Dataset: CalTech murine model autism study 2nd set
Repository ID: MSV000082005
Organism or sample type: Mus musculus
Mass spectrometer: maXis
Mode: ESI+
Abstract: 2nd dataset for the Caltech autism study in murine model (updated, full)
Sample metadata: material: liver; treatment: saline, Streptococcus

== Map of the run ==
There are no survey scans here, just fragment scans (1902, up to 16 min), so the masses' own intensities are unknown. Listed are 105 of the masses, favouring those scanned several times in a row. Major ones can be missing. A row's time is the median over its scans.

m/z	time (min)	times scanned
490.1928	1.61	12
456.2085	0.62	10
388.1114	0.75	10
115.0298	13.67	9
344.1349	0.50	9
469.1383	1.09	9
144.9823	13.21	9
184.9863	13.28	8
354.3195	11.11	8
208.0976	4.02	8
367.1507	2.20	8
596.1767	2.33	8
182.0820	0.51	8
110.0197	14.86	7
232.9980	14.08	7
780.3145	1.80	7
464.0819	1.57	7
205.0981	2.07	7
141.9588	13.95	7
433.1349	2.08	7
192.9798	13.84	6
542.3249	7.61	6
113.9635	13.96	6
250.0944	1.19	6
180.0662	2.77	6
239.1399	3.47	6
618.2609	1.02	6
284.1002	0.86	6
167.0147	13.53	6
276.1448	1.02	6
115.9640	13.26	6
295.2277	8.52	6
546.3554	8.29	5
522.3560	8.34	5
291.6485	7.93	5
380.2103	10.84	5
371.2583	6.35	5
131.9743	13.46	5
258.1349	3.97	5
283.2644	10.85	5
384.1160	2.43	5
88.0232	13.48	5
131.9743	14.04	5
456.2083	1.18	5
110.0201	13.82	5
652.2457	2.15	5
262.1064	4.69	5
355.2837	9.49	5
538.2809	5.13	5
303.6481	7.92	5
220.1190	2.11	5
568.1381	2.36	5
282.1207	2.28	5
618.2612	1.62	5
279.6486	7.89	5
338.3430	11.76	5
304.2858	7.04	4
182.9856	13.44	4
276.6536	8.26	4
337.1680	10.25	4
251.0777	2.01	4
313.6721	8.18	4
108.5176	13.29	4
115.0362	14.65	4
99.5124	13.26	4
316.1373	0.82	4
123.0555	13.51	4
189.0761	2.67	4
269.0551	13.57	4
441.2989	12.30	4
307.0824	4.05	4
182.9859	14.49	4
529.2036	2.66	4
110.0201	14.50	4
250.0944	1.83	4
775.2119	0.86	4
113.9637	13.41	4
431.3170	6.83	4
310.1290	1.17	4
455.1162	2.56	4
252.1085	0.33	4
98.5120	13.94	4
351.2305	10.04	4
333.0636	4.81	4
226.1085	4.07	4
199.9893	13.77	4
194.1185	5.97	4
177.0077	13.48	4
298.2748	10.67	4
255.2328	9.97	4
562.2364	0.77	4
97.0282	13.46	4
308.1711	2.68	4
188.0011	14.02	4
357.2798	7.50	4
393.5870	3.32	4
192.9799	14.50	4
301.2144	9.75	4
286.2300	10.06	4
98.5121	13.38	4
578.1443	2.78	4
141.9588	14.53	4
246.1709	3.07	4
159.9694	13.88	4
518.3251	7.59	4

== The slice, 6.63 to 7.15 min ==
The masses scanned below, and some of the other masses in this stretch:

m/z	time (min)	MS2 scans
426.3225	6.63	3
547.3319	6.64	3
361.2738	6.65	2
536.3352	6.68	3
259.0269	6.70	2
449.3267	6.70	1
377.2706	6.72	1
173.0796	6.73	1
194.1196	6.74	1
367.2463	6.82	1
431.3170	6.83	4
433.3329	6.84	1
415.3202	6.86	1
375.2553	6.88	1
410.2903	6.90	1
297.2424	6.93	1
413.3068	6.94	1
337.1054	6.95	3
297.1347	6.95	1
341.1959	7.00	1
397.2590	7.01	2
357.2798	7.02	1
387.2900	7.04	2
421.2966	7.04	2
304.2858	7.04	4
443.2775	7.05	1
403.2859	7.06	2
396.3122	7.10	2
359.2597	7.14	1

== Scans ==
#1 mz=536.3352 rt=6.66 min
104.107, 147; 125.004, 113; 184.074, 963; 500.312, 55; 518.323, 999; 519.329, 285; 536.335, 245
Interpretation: Likely formula C26H50NO8P ([M+H]+, ion C26H51NO8P+). (p = 0.79). Likely class: Glycerophospholipids.
Assigned peaks:
  104.107 C5H14NO+
  184.074 C5H15NO4P+
  500.312 C26H47NO6P+
  518.323 C26H49NO7P+
  536.335 C26H51NO8P+ precursor

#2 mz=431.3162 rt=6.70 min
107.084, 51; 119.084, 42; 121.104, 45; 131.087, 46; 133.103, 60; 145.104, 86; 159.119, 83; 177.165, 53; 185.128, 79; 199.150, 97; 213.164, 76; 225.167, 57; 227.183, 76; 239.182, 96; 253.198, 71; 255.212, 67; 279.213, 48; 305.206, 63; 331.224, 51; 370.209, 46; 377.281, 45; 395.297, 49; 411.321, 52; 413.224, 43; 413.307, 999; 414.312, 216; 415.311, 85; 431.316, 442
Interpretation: The ion is C27H43O4+. (p = 0.99).
Assigned peaks:
  177.165 C13H21+
  199.150 C15H19+
  213.164 C16H21+
  255.212 C19H27+
  395.297 C27H39O2+
  413.307 C27H41O3+
  431.316 C27H43O4+ precursor

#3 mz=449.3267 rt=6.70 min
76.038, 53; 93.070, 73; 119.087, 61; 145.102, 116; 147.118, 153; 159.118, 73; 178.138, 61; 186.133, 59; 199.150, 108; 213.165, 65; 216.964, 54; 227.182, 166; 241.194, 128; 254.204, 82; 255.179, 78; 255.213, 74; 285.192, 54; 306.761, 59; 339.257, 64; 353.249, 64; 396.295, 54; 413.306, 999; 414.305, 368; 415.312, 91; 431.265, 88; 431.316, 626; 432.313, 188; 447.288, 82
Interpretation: Likely formula C27H44O5 ([M+H]+, ion C27H45O5+). (p = 0.78). Likely class: Steroids and steroid derivatives.
Assigned peaks:
  93.070 C7H9+
  145.102 C11H13+
  147.118 C11H15+
  213.165 C16H21+
  353.249 C24H33O2+
  413.306 C27H41O3+
  431.316 C27H43O4+

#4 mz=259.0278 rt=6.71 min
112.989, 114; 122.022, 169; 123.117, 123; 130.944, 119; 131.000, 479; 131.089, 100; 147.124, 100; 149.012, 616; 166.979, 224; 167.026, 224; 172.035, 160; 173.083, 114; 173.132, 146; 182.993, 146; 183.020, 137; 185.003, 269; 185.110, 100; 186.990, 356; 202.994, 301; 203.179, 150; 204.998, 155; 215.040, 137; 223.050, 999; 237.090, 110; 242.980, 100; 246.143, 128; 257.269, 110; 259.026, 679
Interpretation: Probably not a sample metabolite as such: iron adduct ion, FeC9H15O5+. A better scan would help confirm this. (p = 0.57)

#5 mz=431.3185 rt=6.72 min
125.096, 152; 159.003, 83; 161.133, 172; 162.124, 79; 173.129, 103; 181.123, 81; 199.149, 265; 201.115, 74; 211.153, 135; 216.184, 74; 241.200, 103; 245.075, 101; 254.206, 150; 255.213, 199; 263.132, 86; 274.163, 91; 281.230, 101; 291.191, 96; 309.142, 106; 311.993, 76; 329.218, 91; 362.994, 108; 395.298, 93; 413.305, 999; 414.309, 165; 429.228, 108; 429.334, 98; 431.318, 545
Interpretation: The ion is C27H43O4+. A better scan would help confirm this. (p = 0.97).
Assigned peaks:
  125.096 C8H13O+
  161.133 C12H17+
  181.123 C11H17O2+
  199.149 C15H19+
  413.305 C27H41O3+
  431.318 C27H43O4+ precursor

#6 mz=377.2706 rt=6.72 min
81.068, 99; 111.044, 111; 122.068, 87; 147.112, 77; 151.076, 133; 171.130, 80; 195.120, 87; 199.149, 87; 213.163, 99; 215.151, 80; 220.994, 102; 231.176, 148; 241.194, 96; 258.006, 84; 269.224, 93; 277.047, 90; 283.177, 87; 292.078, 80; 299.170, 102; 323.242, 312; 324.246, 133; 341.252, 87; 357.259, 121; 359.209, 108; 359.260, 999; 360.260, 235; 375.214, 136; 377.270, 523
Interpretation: Best ion formula, uncertain: C23H37O4+. (p = 0.72).
Assigned peaks:
  111.044 C6H7O2+
  151.076 C9H11O2+
  199.149 C15H19+
  359.260 C23H35O3+
  377.270 C23H37O4+ precursor

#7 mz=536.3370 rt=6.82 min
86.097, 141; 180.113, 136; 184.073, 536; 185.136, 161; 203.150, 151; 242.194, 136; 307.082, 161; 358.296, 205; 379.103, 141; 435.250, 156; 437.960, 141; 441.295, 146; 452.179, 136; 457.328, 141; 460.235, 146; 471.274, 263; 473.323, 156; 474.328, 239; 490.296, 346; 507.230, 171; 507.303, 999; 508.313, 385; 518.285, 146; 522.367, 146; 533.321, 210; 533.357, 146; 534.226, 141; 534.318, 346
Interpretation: Best ion formula, uncertain: C26H51NO8P+. A better scan would help confirm this.

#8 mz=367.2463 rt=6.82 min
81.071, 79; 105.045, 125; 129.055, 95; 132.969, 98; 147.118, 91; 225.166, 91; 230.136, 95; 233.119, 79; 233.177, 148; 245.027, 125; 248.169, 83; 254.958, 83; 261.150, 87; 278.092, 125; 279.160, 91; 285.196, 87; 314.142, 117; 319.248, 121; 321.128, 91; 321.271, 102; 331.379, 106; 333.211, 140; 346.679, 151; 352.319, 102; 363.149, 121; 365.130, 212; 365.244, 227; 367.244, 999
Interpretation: Small ions: 147.118 C11H15+, 129.055 C6H9O3+, 105.045 C6H5N2+.

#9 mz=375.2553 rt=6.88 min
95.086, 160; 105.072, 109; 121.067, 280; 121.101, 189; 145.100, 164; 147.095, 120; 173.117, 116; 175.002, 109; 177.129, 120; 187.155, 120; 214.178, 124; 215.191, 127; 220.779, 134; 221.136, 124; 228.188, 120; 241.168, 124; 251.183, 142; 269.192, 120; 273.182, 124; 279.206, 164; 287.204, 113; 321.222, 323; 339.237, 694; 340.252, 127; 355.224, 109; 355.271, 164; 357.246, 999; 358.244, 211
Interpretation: Neutral losses: 3 H2O to 321.222. Small ions: 121.101 C9H13+, 95.086 C7H11+.

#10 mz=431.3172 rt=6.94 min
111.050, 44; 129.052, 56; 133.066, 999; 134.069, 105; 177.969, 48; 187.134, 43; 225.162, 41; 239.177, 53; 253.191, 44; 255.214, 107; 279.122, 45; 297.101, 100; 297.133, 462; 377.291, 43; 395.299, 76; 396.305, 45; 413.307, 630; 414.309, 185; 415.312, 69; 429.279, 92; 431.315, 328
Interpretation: Best ion formula, uncertain: C27H43O4+.

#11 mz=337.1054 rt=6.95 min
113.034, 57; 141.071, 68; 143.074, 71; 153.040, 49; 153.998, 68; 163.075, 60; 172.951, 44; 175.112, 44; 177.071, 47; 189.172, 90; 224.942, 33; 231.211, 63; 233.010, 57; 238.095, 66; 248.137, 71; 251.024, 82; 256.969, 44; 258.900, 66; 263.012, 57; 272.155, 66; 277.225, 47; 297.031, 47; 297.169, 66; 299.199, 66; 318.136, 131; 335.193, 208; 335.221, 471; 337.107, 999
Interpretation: Small ions: 141.071 C11H9+, 113.034 C4H5N2O2+.

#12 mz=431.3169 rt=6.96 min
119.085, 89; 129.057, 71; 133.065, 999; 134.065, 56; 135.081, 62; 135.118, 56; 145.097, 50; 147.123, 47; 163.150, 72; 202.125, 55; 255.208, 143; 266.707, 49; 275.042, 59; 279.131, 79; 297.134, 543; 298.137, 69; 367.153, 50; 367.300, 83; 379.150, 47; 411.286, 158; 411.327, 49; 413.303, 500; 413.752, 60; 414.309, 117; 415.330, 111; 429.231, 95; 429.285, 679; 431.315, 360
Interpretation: The ion is C27H43O4+.

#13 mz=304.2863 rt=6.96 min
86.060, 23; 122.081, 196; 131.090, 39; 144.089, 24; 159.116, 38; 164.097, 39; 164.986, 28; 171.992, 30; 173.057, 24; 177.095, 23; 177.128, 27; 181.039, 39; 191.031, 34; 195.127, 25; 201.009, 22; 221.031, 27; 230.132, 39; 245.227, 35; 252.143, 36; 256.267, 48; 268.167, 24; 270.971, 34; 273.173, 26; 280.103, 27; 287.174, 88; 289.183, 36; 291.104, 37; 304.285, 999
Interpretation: Best ion formula, uncertain: C17H38NO3+. A better scan would help confirm this.

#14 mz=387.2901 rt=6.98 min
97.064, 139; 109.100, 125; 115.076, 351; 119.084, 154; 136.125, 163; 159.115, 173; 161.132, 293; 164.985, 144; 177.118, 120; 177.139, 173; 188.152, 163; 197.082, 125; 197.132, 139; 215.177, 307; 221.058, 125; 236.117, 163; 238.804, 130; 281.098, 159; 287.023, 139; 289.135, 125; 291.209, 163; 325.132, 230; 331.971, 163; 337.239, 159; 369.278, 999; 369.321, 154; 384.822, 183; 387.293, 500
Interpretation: Neutral losses: H2O to 369.278. Small ions: 115.076 C6H11O2+.

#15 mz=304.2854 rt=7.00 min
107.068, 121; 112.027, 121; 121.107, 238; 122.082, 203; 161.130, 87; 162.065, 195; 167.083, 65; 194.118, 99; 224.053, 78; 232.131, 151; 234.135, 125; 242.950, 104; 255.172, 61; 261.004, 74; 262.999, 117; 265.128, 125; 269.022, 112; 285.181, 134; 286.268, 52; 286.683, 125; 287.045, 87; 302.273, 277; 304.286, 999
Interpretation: Best ion formula, uncertain: C17H38NO3+. A better scan would help confirm this. Much of the strong signal is not assigned to this ion.

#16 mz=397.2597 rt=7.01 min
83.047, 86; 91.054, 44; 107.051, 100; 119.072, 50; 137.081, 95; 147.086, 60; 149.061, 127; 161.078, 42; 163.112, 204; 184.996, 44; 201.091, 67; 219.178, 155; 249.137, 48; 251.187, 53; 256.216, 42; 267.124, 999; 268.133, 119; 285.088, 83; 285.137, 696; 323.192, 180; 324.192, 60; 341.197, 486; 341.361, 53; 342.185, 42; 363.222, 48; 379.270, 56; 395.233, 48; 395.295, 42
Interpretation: Likely formula C22H36O6 ([M+H]+, ion C22H37O6+). A better scan would help confirm this. (p = 0.70).
Structure candidates for C22H36O6 [M+H]+, most likely first:
  CC(C)(C)c1cc(CCC(=O)OCC(CO)(CO)CO)cc(C(C)(C)C)c1O, p=24%
  something else, p=76%
Assigned peaks:
  91.054 C7H7+
  137.081 C5H13O4+
  163.112 C11H15O+
  201.091 C13H13O2+
  267.124 C14H19O5+
  341.197 C18H29O6+

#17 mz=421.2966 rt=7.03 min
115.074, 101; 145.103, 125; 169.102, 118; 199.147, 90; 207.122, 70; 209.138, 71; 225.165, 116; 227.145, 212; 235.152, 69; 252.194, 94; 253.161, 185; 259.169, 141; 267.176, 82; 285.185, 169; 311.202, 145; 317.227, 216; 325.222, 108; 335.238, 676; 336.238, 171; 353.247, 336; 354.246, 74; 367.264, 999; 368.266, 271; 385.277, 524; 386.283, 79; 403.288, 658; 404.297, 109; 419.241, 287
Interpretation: The ion is C25H41O5+. A better scan would help confirm this.

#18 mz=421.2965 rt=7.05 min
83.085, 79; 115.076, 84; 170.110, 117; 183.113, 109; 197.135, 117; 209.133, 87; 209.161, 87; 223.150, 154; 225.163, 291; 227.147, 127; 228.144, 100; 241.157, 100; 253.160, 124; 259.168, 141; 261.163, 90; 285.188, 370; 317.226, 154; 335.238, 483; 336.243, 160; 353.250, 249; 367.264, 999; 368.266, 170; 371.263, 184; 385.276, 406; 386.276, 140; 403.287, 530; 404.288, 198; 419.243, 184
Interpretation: The ion is C25H41O5+. (p = 0.99). Likely class: Steroids and steroid derivatives.
Structure candidates, most likely first:
  COC(=O)CCC(C)C1CCC2C3C(=O)CC4CC(O)CCC4(C)C3CC(O)C12C as [M+H]+, p=44%
  COC(=O)CCC(C)C1CC(O)C2C3C(O)CC4CC(O)CCC4(C)C3CC(O)C12C as [M+H-H2O]+, p=7%
  something else, p=49%
Assigned peaks:
  83.085 C6H11+
  115.076 C6H11O2+
  170.110 C13H14+•
  209.133 C16H17+
  223.150 C17H19+
  317.226 C24H29+
  335.238 C24H31O+
  353.250 C24H33O2+
  367.264 C25H35O2+
  385.276 C25H37O3+
  403.287 C25H39O4+

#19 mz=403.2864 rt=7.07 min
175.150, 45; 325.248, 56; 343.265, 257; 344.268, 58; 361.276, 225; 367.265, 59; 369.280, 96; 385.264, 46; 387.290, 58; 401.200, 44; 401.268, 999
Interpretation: Best ion formula, uncertain: C25H39O4+. A better scan would help confirm this.

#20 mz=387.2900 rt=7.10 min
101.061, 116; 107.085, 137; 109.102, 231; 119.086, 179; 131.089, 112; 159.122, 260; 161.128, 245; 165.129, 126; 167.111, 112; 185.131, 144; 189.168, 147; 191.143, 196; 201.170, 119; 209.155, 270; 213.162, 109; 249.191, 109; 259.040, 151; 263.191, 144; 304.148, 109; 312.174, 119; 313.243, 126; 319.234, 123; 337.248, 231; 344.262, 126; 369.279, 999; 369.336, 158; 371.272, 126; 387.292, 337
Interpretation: The ion is C25H39O3+. Much of the strong signal is not assigned to this ion.

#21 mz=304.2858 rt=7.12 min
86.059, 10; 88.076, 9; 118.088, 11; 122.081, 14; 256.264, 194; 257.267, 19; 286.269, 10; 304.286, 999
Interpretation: [M+H]+ of C17H37NO3; a weak lead is N,N-bis(2-hydroxyethyl)tridecan-1-amine oxide, CCCCCCCCCCCCC[N+]([O-])(CCO)CCO or something close to it. (p = 0.52). Likely class: Organonitrogen compounds.
Structure candidates for C17H37NO3 [M+H]+, most likely first:
  N,N-bis(2-hydroxyethyl)tridecan-1-amine oxide, CCCCCCCCCCCCC[N+]([O-])(CCO)CCO, p=40%
  something else, p=60%
Assigned peaks:
  86.059 C4H8NO+
  88.076 C4H10NO+
  122.081 C4H12NO3+
  256.264 C16H34NO+
  304.286 C17H38NO3+ precursor

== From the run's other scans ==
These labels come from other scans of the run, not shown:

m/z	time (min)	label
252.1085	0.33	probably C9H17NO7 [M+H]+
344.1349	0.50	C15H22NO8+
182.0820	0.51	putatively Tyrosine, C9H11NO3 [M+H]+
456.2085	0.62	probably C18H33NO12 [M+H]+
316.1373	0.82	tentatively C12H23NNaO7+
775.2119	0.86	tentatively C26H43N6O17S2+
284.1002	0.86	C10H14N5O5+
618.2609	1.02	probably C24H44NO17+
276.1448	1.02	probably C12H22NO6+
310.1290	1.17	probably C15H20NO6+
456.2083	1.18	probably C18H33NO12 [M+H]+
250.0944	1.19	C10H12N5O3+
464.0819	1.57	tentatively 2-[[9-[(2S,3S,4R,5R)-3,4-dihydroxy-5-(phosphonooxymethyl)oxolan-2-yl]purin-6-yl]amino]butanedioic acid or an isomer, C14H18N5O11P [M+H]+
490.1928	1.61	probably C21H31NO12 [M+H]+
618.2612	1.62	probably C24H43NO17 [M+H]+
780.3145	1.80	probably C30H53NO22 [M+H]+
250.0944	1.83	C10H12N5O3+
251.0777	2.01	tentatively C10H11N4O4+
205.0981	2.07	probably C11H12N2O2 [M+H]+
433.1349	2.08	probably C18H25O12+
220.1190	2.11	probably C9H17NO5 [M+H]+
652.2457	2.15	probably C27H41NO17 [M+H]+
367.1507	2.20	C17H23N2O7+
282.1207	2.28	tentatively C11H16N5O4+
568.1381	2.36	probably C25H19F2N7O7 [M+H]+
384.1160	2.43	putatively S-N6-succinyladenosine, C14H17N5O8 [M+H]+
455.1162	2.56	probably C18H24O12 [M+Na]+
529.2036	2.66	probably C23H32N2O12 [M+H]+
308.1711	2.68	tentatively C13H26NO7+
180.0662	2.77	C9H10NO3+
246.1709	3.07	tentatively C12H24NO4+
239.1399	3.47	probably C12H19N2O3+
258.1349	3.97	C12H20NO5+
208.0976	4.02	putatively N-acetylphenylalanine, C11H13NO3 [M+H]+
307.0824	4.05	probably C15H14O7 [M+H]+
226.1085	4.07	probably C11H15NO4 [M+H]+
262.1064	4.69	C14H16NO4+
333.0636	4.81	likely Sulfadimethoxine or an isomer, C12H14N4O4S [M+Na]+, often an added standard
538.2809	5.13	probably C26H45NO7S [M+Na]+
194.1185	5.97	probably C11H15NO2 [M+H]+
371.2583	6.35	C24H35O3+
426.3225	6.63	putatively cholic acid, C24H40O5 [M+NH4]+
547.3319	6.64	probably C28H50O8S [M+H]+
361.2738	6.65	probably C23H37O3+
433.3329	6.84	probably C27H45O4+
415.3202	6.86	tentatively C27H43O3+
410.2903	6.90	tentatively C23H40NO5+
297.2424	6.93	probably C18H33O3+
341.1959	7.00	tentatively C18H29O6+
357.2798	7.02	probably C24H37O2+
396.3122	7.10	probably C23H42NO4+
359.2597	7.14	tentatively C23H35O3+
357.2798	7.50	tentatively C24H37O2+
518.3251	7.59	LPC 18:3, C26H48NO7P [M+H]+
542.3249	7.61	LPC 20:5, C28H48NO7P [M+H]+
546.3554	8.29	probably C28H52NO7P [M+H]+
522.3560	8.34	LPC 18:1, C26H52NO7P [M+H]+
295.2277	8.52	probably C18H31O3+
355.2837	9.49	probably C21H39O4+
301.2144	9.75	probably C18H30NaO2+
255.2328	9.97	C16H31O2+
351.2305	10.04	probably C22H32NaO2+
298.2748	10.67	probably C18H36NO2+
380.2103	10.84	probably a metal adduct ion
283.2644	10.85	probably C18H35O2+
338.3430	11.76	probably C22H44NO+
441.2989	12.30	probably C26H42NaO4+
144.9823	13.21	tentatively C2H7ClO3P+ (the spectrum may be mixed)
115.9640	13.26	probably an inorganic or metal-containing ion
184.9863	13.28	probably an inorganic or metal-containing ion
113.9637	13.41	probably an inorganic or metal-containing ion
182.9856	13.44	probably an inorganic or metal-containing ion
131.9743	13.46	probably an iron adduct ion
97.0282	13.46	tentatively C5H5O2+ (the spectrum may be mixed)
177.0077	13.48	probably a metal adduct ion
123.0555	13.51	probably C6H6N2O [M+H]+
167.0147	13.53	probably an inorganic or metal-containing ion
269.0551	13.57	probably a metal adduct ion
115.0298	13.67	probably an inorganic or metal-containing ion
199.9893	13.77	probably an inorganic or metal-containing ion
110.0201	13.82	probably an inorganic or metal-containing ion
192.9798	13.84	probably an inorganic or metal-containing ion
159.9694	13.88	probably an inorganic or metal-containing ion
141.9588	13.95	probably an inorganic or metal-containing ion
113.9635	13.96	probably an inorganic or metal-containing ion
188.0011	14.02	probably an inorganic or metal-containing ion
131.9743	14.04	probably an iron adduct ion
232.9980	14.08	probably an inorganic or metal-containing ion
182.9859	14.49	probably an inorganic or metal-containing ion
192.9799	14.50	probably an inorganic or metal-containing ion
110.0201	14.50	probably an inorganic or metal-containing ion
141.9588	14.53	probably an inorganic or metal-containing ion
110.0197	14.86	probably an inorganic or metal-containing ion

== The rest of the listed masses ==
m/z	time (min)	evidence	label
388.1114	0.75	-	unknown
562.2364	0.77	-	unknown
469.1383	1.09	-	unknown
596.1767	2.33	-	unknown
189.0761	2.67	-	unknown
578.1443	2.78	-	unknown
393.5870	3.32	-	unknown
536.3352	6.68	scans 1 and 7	probably C26H50NO8P [M+H]+
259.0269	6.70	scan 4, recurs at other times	probably an iron adduct ion (perhaps background, or a peak's tail)
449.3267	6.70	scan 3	probably C27H44O5 [M+H]+
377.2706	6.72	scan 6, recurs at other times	tentatively C23H37O4+ (perhaps background, or a peak's tail)
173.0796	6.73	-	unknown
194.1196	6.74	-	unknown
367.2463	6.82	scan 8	unknown
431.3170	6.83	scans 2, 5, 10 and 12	C27H43O4+
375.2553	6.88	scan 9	unknown
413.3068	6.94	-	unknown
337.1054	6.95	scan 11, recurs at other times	unknown (perhaps background, or a peak's tail)
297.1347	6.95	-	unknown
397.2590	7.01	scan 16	probably C22H36O6 [M+H]+
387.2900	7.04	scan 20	probably C25H39O3+ (the spectrum may be mixed)
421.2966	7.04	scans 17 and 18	probably C25H41O5+
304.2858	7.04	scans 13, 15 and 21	tentatively N,N-bis(2-hydroxyethyl)tridecan-1-amine oxide or an isomer, C17H37NO3 [M+H]+, usually a lab contaminant
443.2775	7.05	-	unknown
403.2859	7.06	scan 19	tentatively C25H39O4+
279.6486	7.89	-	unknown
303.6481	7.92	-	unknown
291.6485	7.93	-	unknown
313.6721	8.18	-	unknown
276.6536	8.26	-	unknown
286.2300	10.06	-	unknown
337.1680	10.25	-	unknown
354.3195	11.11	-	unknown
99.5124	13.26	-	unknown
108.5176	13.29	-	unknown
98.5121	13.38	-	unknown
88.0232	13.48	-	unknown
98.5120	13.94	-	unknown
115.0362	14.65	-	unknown